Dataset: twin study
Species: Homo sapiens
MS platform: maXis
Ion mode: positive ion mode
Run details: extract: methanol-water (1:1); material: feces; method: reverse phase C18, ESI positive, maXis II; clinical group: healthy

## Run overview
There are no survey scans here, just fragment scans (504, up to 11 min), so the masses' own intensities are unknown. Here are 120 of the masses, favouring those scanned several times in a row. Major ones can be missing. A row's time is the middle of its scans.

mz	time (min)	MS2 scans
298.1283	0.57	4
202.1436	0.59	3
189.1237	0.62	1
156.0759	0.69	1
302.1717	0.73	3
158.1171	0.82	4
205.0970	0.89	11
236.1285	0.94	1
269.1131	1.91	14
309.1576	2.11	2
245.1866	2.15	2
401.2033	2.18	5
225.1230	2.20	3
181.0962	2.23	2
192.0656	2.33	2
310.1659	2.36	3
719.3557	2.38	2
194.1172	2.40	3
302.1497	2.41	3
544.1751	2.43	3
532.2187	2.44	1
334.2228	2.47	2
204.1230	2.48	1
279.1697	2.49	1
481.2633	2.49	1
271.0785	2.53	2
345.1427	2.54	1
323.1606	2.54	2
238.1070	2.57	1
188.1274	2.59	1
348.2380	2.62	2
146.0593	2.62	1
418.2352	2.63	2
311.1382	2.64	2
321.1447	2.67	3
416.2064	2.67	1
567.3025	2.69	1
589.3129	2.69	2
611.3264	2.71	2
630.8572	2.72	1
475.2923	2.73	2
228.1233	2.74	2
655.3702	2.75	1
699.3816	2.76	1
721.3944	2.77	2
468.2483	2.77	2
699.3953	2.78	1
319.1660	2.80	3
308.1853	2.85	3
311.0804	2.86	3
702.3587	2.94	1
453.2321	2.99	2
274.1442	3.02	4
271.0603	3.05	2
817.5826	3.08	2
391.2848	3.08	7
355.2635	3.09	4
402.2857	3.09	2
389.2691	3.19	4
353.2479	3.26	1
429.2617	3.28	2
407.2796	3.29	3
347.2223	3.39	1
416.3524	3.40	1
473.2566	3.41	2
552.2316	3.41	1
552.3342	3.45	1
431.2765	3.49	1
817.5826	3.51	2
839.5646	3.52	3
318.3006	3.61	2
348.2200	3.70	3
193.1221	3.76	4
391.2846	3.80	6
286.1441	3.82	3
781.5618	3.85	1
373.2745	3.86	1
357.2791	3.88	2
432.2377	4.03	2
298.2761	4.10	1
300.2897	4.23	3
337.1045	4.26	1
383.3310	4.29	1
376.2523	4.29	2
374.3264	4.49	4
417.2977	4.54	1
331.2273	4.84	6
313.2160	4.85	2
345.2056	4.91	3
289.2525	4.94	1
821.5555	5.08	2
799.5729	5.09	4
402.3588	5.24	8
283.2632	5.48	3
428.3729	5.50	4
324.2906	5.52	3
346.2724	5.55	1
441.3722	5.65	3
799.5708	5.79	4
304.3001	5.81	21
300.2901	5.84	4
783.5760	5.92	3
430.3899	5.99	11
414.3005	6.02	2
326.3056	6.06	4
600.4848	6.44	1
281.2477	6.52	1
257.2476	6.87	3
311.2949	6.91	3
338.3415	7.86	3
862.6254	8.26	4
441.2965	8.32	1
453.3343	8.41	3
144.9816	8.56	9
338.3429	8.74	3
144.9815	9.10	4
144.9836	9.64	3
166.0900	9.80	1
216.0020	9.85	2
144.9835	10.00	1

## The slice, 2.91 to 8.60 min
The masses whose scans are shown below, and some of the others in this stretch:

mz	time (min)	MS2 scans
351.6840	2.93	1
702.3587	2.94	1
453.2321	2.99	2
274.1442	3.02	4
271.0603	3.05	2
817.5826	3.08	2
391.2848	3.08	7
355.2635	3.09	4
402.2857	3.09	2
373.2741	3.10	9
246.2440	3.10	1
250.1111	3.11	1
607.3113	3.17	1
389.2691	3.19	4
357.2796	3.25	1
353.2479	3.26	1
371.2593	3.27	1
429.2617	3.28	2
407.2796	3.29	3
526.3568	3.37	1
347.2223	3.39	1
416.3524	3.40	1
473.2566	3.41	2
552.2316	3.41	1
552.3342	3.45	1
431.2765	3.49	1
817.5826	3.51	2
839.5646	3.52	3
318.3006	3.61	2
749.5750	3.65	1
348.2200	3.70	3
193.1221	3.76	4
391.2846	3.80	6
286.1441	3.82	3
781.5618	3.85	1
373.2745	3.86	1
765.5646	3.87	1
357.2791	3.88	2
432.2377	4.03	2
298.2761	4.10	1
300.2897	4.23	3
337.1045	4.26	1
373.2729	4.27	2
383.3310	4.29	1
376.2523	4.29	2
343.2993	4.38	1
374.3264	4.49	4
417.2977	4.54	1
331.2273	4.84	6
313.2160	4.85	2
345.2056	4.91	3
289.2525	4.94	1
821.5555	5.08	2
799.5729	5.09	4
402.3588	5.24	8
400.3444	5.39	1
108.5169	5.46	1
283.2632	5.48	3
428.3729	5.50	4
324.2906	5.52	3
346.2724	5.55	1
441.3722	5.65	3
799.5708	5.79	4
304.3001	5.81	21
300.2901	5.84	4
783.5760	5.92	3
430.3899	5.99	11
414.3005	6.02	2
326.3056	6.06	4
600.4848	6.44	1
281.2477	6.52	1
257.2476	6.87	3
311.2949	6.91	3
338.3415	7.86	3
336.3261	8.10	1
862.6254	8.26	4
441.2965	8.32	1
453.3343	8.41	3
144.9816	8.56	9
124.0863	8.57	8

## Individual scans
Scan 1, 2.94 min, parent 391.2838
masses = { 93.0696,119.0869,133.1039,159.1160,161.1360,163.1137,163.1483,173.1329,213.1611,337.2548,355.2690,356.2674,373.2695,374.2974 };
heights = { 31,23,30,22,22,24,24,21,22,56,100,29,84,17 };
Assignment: Ion formula C24H39O4+; adduct and structure open. Some main peaks are unassigned, so the spectrum may be mixed.

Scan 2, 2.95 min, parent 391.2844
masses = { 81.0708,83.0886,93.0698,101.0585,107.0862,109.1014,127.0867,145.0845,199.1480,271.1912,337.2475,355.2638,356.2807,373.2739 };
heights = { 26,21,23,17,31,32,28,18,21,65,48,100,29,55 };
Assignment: Ion formula C24H39O4+; adduct and structure open. Class: Steroids and steroid derivatives.
Annotated peaks:
93.0698 = C7H9+
101.0585 = C5H9O2+
107.0862 = C8H11+
109.1014 = C8H13+
145.0845 = C7H13O3+
199.1480 = C15H19+
271.1912 = C15H27O4+
355.2638 = C24H35O2+ (loss of 2 H2O)
373.2739 = C24H37O3+ (loss of H2O)

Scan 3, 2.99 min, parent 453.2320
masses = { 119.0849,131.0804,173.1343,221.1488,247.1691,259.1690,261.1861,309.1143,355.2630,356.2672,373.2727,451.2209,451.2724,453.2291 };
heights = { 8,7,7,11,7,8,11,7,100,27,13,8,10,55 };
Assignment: Tentative composition C24H37O6S+. A better scan would help confirm this.
Annotated peaks:
119.0849 = C9H11+
173.1343 = C10H21S+
247.1691 = C16H23O2+
259.1690 = C17H23O2+
261.1861 = C14H29O2S+
309.1143 = C16H21O4S+
355.2630 = C24H35O2+ (loss of H2O4S)
373.2727 = C24H37O3+ (loss of SO3)
453.2291 = precursor
Possible structures for C24H40O8S [M+H-2H2O]+ (probability):
0.10 Cholic acid 3-sulfate, CC(CCC(=O)O)C1CCC2C3C(O)CC4CC(OS(=O)(=O)O)CCC4(C)C3CC(O)C12C
0.90 other

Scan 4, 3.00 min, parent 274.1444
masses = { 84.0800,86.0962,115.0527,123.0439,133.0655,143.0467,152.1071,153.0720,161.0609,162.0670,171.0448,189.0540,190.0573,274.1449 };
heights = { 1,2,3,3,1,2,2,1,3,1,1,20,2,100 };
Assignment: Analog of Piperine (O=C(C=CC=Cc1ccc2c(c1)OCO2)N1CCCCC1); mass difference -12.0000, -C. Likely C16H19NO3, observed as [M+H]+. The link is tentative.
Annotated peaks:
84.0800 = C5H10N+
86.0962 = C5H12N+
115.0527 = C9H7+
123.0439 = C7H7O2+
189.0540 = C11H9O3+ (loss of C5H11N)
274.1449 = precursor

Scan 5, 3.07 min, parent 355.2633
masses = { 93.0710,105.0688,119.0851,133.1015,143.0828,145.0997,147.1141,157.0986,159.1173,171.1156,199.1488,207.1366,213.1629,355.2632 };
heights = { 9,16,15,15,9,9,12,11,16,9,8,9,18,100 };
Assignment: Ion formula C24H35O2+; adduct and structure open. Class: Steroids and steroid derivatives. Possibly formed in the source.
Annotated peaks:
105.0688 = C8H9+
119.0851 = C9H11+
133.1015 = C10H13+
145.0997 = C11H13+
159.1173 = C12H15+
171.1156 = C13H15+
207.1366 = C13H19O2+
213.1629 = C16H21+
355.2632 = precursor

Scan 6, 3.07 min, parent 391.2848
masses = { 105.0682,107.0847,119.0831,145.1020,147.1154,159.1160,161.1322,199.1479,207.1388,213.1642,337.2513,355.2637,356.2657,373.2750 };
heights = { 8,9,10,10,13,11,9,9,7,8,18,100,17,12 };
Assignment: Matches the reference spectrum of cholic acid. Formula C24H40O5, ion [M+H-H2O]+, structure CC(CCC(=O)O)C1CCC2C3C(O)CC4CC(O)CCC4(C)C3CC(O)C12C. The isomer CC(CCC(=O)O)C1CCC2(O)C3C(O)CC4CC(O)CCC4(C)C3CCC12C fits about as well. Class: Lipids and lipid-like molecules > Steroids and steroid derivatives.
Annotated peaks:
105.0682 = C8H9+
107.0847 = C8H11+
147.1154 = C11H15+
159.1160 = C12H15+
161.1322 = C12H17+
199.1479 = C15H19+
213.1642 = C16H21+
337.2513 = C24H33O+ (loss of 3 H2O)
355.2637 = C24H35O2+ (loss of 2 H2O)

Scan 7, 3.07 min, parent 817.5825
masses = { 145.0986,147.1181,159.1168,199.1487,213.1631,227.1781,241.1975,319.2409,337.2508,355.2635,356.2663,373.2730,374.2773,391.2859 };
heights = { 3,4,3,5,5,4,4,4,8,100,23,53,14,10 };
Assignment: Elutes with scan 6, and the two masses fit one molecule, C24H40O5, as [M+H-H2O]+ there and [2M+H]+ here. That would make the ion C48H81O10+.
Annotated peaks:
199.1487 = C15H19+
213.1631 = C16H21+
227.1781 = C17H23+
319.2409 = C24H31+
337.2508 = C24H33O+
355.2635 = C24H35O2+
373.2730 = C24H37O3+

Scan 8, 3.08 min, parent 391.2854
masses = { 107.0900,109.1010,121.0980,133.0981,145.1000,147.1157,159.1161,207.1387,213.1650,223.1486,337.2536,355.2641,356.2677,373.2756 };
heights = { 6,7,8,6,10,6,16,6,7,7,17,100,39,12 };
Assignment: Ion formula C24H39O4+; adduct and structure open. Class: Steroids and steroid derivatives.
Annotated peaks:
109.1010 = C8H13+
145.1000 = C11H13+
147.1157 = C11H15+
159.1161 = C12H15+
337.2536 = C24H33O+ (loss of 3 H2O)
355.2641 = C24H35O2+ (loss of 2 H2O)

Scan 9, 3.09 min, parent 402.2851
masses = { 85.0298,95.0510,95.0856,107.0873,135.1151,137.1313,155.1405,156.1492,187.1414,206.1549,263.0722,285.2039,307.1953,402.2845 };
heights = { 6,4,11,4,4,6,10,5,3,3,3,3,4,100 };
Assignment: Tentative composition C21H40NO6+.

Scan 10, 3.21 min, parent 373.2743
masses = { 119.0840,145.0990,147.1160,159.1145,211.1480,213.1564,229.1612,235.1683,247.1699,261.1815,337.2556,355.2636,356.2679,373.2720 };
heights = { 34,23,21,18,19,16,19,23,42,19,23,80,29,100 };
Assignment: Appears at about the same time as scan 6, and the two masses fit one molecule, C24H40O5, as [M+H-H2O]+ there and [M+H-2H2O]+ here. The ion is then C24H37O3+.
Annotated peaks:
119.0840 = C9H11+
147.1160 = C11H15+
211.1480 = C16H19+
235.1683 = C15H23O2+
247.1699 = C16H23O2+
355.2636 = C24H35O2+ (loss of H2O)
373.2720 = precursor

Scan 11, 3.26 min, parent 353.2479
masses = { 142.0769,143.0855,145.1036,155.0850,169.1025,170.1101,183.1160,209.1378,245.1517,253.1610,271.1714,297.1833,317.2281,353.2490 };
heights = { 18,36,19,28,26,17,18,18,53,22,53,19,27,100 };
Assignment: Precursor loses C4H8 to 297.1833. By mass alone: 155.0850 C12H11+, 143.0855 C11H11+.

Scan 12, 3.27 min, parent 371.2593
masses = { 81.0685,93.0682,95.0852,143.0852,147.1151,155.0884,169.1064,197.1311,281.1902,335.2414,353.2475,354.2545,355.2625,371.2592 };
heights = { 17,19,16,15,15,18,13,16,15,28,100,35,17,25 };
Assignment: Tentative composition C24H35O3+. Possibly formed in the source.
Annotated peaks:
81.0685 = C6H9+
93.0682 = C7H9+
95.0852 = C7H11+
143.0852 = C11H11+
147.1151 = C11H15+
197.1311 = C15H17+
281.1902 = C20H25O+ (loss of C4H10O2)
353.2475 = C24H33O2+ (loss of H2O)
354.2545 = C24H34O2+•
371.2592 = precursor

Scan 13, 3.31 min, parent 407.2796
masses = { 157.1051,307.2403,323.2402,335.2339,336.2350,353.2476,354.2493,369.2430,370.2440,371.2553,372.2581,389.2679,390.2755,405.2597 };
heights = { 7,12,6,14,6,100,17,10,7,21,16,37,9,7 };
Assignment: Ion formula C24H39O5+; adduct and structure open. Class: Steroids and steroid derivatives.
Annotated peaks:
307.2403 = C23H31+
335.2339 = C24H31O+
353.2476 = C24H33O2+ (loss of 3 H2O)
371.2553 = C24H35O3+ (loss of 2 H2O)
389.2679 = C24H37O4+ (loss of H2O)

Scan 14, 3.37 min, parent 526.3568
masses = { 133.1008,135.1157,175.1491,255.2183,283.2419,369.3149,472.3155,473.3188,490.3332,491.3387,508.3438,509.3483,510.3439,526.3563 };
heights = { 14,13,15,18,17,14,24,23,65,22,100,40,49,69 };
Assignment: Tentative composition C29H52NO5S+. Class: Steroids and steroid derivatives.
Annotated peaks:
133.1008 = C10H13+
135.1157 = C10H15+
490.3332 = C29H48NO3S+ (loss of 2 H2O)
508.3438 = C29H50NO4S+ (loss of H2O)
526.3563 = precursor
Possible structures for C29H51NO5S [M+H]+ (probability):
0.14 CCC1C(O)C2C3CCC(C(C)CCC(=O)NS(=O)(=O)C(C)C)C3(C)CCC2C2(C)CCC(O)CC12
0.05 CC(CCC(=O)N(CCS(=O)(=O)O)C(C)C)C1CCC2C3CCC4CC(O)CCC4(C)C3CCC12C
0.04 CCC1C(O)C2C3CCC(C(C)CCC(=O)NCCS(C)(=O)=O)C3(C)CCC2C2(C)CCC(O)CC12
0.04 CC(C)C(CS(=O)(=O)O)NC(=O)CCC(C)C1CCC2C3CCC4CC(O)CCC4(C)C3CCC12C
0.73 other

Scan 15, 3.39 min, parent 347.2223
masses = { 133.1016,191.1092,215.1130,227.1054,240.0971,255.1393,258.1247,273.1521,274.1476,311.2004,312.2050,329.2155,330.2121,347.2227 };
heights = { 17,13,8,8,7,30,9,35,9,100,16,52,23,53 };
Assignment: Ion formula C21H31O4+; adduct and structure open.

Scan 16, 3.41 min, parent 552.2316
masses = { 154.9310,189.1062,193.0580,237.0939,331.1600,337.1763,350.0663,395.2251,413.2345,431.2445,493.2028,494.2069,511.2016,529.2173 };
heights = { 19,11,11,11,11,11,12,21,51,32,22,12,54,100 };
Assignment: No confident match or formula.

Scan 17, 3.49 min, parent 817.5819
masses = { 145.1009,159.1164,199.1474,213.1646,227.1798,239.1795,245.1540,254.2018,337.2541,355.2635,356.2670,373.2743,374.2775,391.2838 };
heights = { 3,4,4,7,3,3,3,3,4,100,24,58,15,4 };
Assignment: Ion formula C48H81O10+; adduct and structure open. Class: Steroids and steroid derivatives.
Annotated peaks:
355.2635 = C24H35O2+
373.2743 = C24H37O3+

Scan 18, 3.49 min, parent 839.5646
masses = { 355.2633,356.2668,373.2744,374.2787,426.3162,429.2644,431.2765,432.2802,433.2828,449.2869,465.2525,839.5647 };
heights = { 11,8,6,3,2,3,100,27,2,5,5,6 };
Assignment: Ion formula C48H80NaO10+; adduct and structure open. Class: Steroids and steroid derivatives.
Annotated peaks:
355.2633 = C24H35O2+
373.2744 = C24H37O3+
839.5647 = precursor

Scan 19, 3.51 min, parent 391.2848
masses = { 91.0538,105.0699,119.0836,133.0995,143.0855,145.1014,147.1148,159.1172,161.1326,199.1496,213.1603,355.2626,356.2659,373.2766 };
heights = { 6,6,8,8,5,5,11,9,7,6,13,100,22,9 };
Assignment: Ion formula C24H39O4+; adduct and structure open. Class: Steroids and steroid derivatives.
Annotated peaks:
91.0538 = C7H7+
105.0699 = C8H9+
133.0995 = C10H13+
143.0855 = C11H11+
145.1014 = C11H13+
159.1172 = C12H15+
161.1326 = C12H17+
355.2626 = C24H35O2+ (loss of 2 H2O)

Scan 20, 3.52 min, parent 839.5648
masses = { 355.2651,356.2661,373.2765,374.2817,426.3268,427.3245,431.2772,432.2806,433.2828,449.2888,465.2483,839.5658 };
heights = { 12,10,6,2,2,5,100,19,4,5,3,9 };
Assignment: Ion formula C48H80NaO10+; adduct and structure open. Class: Steroids and steroid derivatives.
Annotated peaks:
449.2888 = C26H41O6+
839.5658 = precursor

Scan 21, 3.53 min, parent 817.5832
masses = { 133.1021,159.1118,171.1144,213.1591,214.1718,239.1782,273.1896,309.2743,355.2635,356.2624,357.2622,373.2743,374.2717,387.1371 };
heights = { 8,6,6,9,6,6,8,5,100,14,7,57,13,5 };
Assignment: Ion formula C48H81O10+; adduct and structure open.
Annotated peaks:
239.1782 = C18H23+
355.2635 = C24H35O2+
357.2622 = C20H37O5+
373.2743 = C24H37O3+

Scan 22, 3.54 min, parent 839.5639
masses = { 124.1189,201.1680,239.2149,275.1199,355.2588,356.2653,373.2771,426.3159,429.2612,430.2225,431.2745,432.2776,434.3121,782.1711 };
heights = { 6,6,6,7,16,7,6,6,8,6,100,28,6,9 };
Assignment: Ion formula C48H80NaO10+; adduct and structure open.

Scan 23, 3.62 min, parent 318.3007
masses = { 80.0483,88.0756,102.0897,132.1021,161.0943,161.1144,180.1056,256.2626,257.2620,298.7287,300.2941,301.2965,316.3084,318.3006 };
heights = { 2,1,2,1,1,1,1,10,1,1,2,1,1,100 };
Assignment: Ion formula C18H40NO3+; adduct and structure open. Class: Organonitrogen compounds.
Annotated peaks:
80.0483 = C5H6N+
88.0756 = C4H10NO+
102.0897 = C5H12NO+
132.1021 = C6H14NO2+
256.2626 = C16H34NO+ (loss of C2H6O2)
318.3006 = precursor

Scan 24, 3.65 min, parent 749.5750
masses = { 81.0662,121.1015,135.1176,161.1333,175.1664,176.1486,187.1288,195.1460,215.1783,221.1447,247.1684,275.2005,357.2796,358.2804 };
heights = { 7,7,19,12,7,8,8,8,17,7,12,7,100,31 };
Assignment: Tentative composition C48H77O6+. A better scan would help confirm this.
Annotated peaks:
121.1015 = C9H13+
215.1783 = C16H23+
247.1684 = C16H23O2+
275.2005 = C18H27O2+
357.2796 = C24H37O2+

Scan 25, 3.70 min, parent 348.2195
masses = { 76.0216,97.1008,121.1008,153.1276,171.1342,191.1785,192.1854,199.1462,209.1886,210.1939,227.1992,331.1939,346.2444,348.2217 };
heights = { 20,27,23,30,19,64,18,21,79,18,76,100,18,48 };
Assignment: C17H34NO4S+; most likely C17H33NO4S as [M+H]+. No structure assigned.
Annotated peaks:
76.0216 = C2H6NS+
97.1008 = C7H13+
121.1008 = C9H13+
153.1276 = C10H17O+
191.1785 = C14H23+
199.1462 = C15H19+
209.1886 = C14H25O+
227.1992 = C14H27O2+
331.1939 = C17H31O4S+ (loss of NH3)
348.2217 = precursor
Possible structures for C17H33NO4S [M+H]+ (probability):
0.16 CCCCCCCCCCCC(CC(=O)O)SCC(N)C(=O)O (in silico)
0.84 other

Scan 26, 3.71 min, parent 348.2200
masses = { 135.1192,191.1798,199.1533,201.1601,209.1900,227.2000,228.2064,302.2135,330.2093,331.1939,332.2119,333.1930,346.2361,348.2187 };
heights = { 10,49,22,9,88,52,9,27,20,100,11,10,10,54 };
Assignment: C17H34NO4S+; most likely C17H33NO4S as [M+H]+. No structure assigned.
Annotated peaks:
191.1798 = C14H23+
209.1900 = C14H25O+
227.2000 = C14H27O2+
302.2135 = C16H32NO2S+ (loss of CH2O2)
330.2093 = C17H32NO3S+ (loss of H2O)
331.1939 = C17H31O4S+ (loss of NH3)
348.2187 = precursor
Possible structures for C17H33NO4S [M+H]+ (probability):
0.16 CCCCCCCCCCCC(CC(=O)O)SCC(N)C(=O)O (in silico)
0.84 other

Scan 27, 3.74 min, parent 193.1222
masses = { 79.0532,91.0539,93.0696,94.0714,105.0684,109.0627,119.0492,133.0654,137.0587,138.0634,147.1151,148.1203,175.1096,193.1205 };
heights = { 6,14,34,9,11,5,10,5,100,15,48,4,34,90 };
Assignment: Ion formula C12H17O2+; adduct and structure open.
Annotated peaks:
79.0532 = C6H7+
91.0539 = C7H7+
93.0696 = C7H9+
105.0684 = C8H9+ (loss of C4H8O2)
119.0492 = C8H7O+ (loss of C4H10O)
137.0587 = C8H9O2+ (loss of C4H8)
147.1151 = C11H15+ (loss of CH2O2)
175.1096 = C12H15O+ (loss of H2O)
193.1205 = precursor

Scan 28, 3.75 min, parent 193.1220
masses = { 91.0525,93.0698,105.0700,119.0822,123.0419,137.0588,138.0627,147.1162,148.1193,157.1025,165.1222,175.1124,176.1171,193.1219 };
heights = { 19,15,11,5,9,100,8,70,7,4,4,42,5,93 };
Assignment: Tentative composition C12H17O2+. The call may need more than this one scan.
Annotated peaks:
93.0698 = C7H9+
105.0700 = C8H9+ (loss of C4H8O2)
137.0588 = C8H9O2+ (loss of C4H8)
147.1162 = C11H15+ (loss of CH2O2)
193.1219 = precursor
Possible structures for C12H16O2 [M+H]+ (probability):
0.31 Senkyunolide A, CCCCC1OC(=O)C2=C1CCC=C2
0.69 other

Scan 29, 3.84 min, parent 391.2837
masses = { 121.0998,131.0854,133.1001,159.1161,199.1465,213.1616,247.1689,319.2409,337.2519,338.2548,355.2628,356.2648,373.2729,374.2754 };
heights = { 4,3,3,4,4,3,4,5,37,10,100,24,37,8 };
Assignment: Ion formula C24H39O4+; adduct and structure open. Class: Steroids and steroid derivatives. Possibly formed in the source.
Annotated peaks:
247.1689 = C16H23O2+
319.2409 = C24H31+
337.2519 = C24H33O+ (loss of 3 H2O)
355.2628 = C24H35O2+ (loss of 2 H2O)
373.2729 = C24H37O3+ (loss of H2O)

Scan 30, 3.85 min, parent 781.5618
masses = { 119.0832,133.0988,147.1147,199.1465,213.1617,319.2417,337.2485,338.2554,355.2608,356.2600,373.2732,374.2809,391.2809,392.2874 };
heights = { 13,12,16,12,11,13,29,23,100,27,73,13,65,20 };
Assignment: Ion formula C48H77O8+; adduct and structure open. Class: Steroids and steroid derivatives.
Annotated peaks:
199.1465 = C15H19+
213.1617 = C16H21+
319.2417 = C24H31+
337.2485 = C24H33O+
355.2608 = C24H35O2+
373.2732 = C24H37O3+
374.2809 = C24H38O3+•
391.2809 = C24H39O4+
392.2874 = C24H40O4+•

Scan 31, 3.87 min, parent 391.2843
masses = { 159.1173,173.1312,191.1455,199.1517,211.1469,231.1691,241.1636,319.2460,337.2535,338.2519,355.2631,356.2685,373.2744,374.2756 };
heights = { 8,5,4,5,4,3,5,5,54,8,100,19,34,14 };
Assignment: Formula C24H38O4, ion [M+H]+. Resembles 3a,7k-chenodeoxy-cholic-acid (CC(CCC(=O)O)C1CCC2C3C(=O)CC4CC(O)CCC4(C)C3CCC12C) but not peak for peak; possibly an isomer. Class: Steroids and steroid derivatives.
Annotated peaks:
173.1312 = C13H17+
337.2535 = C24H33O+ (loss of 3 H2O)
355.2631 = C24H35O2+ (loss of 2 H2O)
373.2744 = C24H37O3+ (loss of H2O)

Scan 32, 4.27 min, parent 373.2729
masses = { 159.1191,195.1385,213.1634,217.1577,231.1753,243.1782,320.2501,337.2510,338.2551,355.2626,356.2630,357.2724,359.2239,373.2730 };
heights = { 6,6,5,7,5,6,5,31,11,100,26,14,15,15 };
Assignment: Ion formula C24H37O3+; adduct and structure open.
Annotated peaks:
195.1385 = C12H19O2+
213.1634 = C16H21+
217.1577 = C15H21O+
337.2510 = C24H33O+ (loss of 2 H2O)
355.2626 = C24H35O2+ (loss of H2O)
373.2730 = precursor

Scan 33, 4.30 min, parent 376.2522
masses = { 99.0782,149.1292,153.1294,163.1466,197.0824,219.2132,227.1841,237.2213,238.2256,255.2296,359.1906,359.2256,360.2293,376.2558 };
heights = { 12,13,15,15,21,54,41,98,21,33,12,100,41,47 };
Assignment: Precursor loses NH3 to 359.2256.

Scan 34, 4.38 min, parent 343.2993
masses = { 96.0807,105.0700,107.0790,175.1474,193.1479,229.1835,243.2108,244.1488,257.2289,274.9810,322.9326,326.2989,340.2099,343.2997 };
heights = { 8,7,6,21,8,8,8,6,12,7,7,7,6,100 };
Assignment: Tentative composition C24H39O+.

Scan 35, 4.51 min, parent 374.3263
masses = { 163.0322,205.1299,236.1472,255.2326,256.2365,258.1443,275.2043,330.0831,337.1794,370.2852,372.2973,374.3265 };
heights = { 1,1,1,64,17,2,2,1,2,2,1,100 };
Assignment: Tentative composition C21H44NO4+. A better scan would help confirm this.

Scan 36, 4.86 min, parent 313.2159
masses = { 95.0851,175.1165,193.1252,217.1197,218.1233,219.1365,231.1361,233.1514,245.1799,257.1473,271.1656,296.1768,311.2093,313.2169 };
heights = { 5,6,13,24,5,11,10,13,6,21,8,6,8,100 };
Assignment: Tentative composition C21H29O2+.

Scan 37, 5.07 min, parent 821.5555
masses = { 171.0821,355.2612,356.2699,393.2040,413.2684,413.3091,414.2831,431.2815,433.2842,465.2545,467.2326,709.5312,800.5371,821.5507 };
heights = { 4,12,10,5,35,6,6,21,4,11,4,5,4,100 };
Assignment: Tentative composition C48H78NaO9+.
Annotated peaks:
356.2699 = C24H36O2+•
413.2684 = C26H37O4+
821.5507 = precursor
Possible structures for C48H78O9 [M+Na]+ (probability):
0.22 CC(CCC(=O)OC1CCC2(C)C(C1)CC(O)C1C2CC(O)C2(C)C(C(C)CCC(=O)O)CCC12)C1CCC2C3C(O)CC4CC(O)CCC4(C)C3CC(O)C12C
0.78 other

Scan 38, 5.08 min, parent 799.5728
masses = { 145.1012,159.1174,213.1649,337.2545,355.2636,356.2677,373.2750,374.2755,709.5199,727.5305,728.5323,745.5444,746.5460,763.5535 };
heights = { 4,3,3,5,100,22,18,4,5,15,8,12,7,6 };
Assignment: [M+H]+ of C48H78O9; a weak lead is CC(CCC(=O)OC1CCC2(C)C(C1)CC(O)C1C2CC(O)C2(C)C(C(C)CCC(=O)O)CCC12)C1CCC2C3C(O)CC4CC(O)CCC4(C)C3CC(O)C12C or something close to it.
Annotated peaks:
337.2545 = C17H37O6+
355.2636 = C24H35O2+
727.5305 = C48H71O5+
Possible structures for C48H78O9 [M+H]+ (probability):
0.29 CC(CCC(=O)OC1CCC2(C)C(C1)CC(O)C1C2CC(O)C2(C)C(C(C)CCC(=O)O)CCC12)C1CCC2C3C(O)CC4CC(O)CCC4(C)C3CC(O)C12C
0.07 CC(CCC(=O)OC(=O)CCC(C)C1CCC2C3C(O)CC4CC(O)CCC4(C)C3CC(O)C12C)C1CCC2C3C(O)CC4CC(O)CCC4(C)C3CC(O)C12C
0.64 other

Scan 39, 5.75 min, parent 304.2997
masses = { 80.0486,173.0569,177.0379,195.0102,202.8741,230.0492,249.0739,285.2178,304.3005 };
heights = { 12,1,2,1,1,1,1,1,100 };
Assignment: Ion formula C21H38N+; adduct and structure open. Class: Pyridines and derivatives.
Annotated peaks:
80.0486 = C5H6N+
304.3005 = precursor

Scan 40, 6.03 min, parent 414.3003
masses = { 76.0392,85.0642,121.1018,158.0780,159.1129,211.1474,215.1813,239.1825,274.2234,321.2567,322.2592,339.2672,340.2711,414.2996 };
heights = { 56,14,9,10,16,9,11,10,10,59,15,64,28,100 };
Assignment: Ion formula C26H40NO3+; adduct and structure open. Class: Steroids and steroid derivatives.
Annotated peaks:
76.0392 = C2H6NO2+
85.0642 = C5H9O+
121.1018 = C9H13+
211.1474 = C16H19+
321.2567 = C24H33+ (loss of C2H7NO3)
339.2672 = C24H35O+ (loss of C2H5NO2)
Possible structures (probability):
0.17 CC(CCC(=O)NCC(=O)O)C1CCC2C3CC=C4CC(O)CCC4(C)C3CCC12C as [M+H-H2O]+
0.09 Glycohyodeoxycholic acid, CC(CCC(=O)NCC(=O)O)C1CCC2C3CC(O)C4CC(O)CCC4(C)C3CCC12C as [M+H-2H2O]+
0.06 Glycoursodeoxycholic acid, CC(CCC(=O)NCC(=O)O)C1CCC2C3C(O)CC4CC(O)CCC4(C)C3CCC12C as [M+H-2H2O]+
0.04 glycodeoxycholic acid, CC(CCC(=O)NCC(=O)O)C1CCC2C3CCC4CC(O)CCC4(C)C3CC(O)C12C as [M+H-2H2O]+
0.64 other

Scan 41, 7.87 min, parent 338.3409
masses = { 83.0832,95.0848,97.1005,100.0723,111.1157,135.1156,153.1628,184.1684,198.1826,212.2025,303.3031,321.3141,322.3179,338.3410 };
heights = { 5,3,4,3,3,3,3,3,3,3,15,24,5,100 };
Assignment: C22H44NO+; most likely C22H43NO as [M+H]+. No structure assigned. Class: Fatty Acyls.
Annotated peaks:
95.0848 = C7H11+
97.1005 = C7H13+
111.1157 = C8H15+
135.1156 = C10H15+
153.1628 = C11H21+
184.1684 = C11H22NO+
303.3031 = C22H39+ (loss of H2O + NH3)
321.3141 = C22H41O+ (loss of NH3)
338.3410 = precursor

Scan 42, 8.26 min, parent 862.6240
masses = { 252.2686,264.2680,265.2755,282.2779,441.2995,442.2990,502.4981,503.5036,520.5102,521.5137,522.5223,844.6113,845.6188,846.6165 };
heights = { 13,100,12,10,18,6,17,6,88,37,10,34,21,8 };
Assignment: C46H87NO13, [M+H]+: Hex2Cer 18:1;O2/16:0 or an isomer (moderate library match). Belongs to dihexosylceramide.
Annotated peaks:
252.2686 = C17H34N+
264.2680 = C18H34N+
282.2779 = C18H36NO+
502.4981 = C34H64NO+
520.5102 = C34H66NO2+
845.6188 = C46H87NO12+•

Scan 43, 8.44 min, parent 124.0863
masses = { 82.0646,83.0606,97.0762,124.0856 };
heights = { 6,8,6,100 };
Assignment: Ion formula C6H10N3+; adduct and structure open.
Annotated peaks:
82.0646 = C5H8N+ (loss of CH2N2)
83.0606 = C4H7N2+ (loss of C2H3N)
97.0762 = C5H9N2+ (loss of HCN)
124.0856 = precursor

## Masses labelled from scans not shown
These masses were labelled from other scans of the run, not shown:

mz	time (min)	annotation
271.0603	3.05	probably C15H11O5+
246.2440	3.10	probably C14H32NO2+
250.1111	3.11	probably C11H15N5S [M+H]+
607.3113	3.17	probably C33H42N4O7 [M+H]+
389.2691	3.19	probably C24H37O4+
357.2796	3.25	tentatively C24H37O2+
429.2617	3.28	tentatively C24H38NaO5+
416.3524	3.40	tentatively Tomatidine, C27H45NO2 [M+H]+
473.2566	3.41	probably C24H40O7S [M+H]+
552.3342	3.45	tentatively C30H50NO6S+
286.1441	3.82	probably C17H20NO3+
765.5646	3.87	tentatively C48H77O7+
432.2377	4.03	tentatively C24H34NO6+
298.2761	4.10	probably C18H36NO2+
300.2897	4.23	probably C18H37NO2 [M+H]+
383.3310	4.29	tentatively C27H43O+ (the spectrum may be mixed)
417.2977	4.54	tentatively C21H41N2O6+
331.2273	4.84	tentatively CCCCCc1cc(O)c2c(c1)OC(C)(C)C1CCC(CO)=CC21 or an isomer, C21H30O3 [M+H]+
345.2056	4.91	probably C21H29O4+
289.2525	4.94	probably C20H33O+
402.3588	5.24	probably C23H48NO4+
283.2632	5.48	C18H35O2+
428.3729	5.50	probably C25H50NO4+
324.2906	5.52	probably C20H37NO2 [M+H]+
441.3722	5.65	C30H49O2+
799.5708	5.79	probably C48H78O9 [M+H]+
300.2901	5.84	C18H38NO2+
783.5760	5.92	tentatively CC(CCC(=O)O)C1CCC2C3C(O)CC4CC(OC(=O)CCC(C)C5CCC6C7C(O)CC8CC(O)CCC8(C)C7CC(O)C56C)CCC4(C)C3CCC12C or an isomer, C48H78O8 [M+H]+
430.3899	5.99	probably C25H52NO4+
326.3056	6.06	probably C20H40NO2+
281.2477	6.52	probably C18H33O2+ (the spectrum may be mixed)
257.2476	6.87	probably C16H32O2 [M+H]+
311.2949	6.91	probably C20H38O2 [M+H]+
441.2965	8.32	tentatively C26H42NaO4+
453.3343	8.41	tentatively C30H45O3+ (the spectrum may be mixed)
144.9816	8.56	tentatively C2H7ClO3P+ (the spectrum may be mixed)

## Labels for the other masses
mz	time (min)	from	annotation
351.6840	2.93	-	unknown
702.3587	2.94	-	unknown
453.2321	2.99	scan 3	tentatively C24H37O6S+
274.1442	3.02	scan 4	probably C16H19NO3 [M+H]+
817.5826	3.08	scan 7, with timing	probably [2M+H]+ of the molecule that gives 391.2848 (putatively cholic acid or an isomer)
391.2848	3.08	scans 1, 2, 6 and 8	putatively cholic acid or an isomer, C24H40O5 [M+H-H2O]+
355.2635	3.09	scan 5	C24H35O2+
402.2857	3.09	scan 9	tentatively C21H40NO6+
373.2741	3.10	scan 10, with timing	probably [M+H-2H2O]+ of the molecule that gives 391.2848 (putatively cholic acid or an isomer)
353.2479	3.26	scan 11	unknown
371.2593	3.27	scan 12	tentatively C24H35O3+
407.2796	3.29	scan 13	C24H39O5+
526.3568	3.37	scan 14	tentatively C29H52NO5S+
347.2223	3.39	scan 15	probably C21H31O4+
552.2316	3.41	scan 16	unknown
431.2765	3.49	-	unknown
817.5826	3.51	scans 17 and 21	C48H81O10+
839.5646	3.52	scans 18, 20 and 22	C48H80NaO10+
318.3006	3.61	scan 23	C18H40NO3+
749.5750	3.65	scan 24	tentatively C48H77O6+
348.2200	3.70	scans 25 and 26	probably C17H33NO4S [M+H]+
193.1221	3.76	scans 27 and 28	C12H17O2+
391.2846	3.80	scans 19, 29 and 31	tentatively 3a,7k-chenodeoxy-cholic-acid or an isomer, C24H38O4 [M+H]+
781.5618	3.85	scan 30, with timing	probably [2M+H]+ of the molecule that gives 391.2846 (tentatively 3a,7k-chenodeoxy-cholic-acid or an isomer)
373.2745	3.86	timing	probably [M+H-H2O]+ of the molecule that gives 391.2846 (tentatively 3a,7k-chenodeoxy-cholic-acid or an isomer)
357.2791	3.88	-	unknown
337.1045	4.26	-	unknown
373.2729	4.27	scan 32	C24H37O3+
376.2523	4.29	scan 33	unknown
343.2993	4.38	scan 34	tentatively C24H39O+
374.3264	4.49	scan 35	tentatively C21H44NO4+
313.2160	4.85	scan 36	tentatively C21H29O2+
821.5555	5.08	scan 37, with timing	probably [M+Na]+ of the molecule that gives 799.5729 (C48H78O9)
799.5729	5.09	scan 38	tentatively CC(CCC(=O)OC1CCC2(C)C(C1)CC(O)C1C2CC(O)C2(C)C(C(C)CCC(=O)O)CCC12)C1CCC2C3C(O)CC4CC(O)CCC4(C)C3CC(O)C12C or an isomer, C48H78O9 [M+H]+
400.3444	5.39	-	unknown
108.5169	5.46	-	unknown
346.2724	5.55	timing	probably [M+Na]+ of the molecule that gives 324.2906 (C20H37NO2)
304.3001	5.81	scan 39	C21H38N+
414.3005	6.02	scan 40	C26H40NO3+
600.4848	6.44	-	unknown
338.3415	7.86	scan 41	probably C22H43NO [M+H]+
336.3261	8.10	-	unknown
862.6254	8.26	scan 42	tentatively Hex2Cer 18:1;O2/16:0 or an isomer, C46H87NO13 [M+H]+
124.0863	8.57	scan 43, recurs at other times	C6H10N3+ (perhaps background, or a peak's tail)

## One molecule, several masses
- At 3.08 min, 3 masses probably come from one molecule, putatively cholic acid or an isomer (C24H40O5): 391.2848 [M+H-H2O]+, 373.2741 [M+H-2H2O]+ and 817.5826 [2M+H]+.
- At 3.80 min, 3 masses probably come from one molecule, tentatively 3a,7k-chenodeoxy-cholic-acid or an isomer (C24H38O4): 391.2846 [M+H]+, 373.2745 [M+H-H2O]+ and 781.5618 [2M+H]+.
- At 5.09 min, 2 masses probably come from one molecule, tentatively CC(CCC(=O)OC1CCC2(C)C(C1)CC(O)C1C2CC(O)C2(C)C(C(C)CCC(=O)O)CCC12)C1CCC2C3C(O)CC4CC(O)CCC4(C)C3CC(O)C12C or an isomer (C48H78O9): 799.5729 [M+H]+ and 821.5555 [M+Na]+.
- At 5.52 min, 2 masses probably come from one molecule, C20H37NO2: 324.2906 [M+H]+ and 346.2724 [M+Na]+.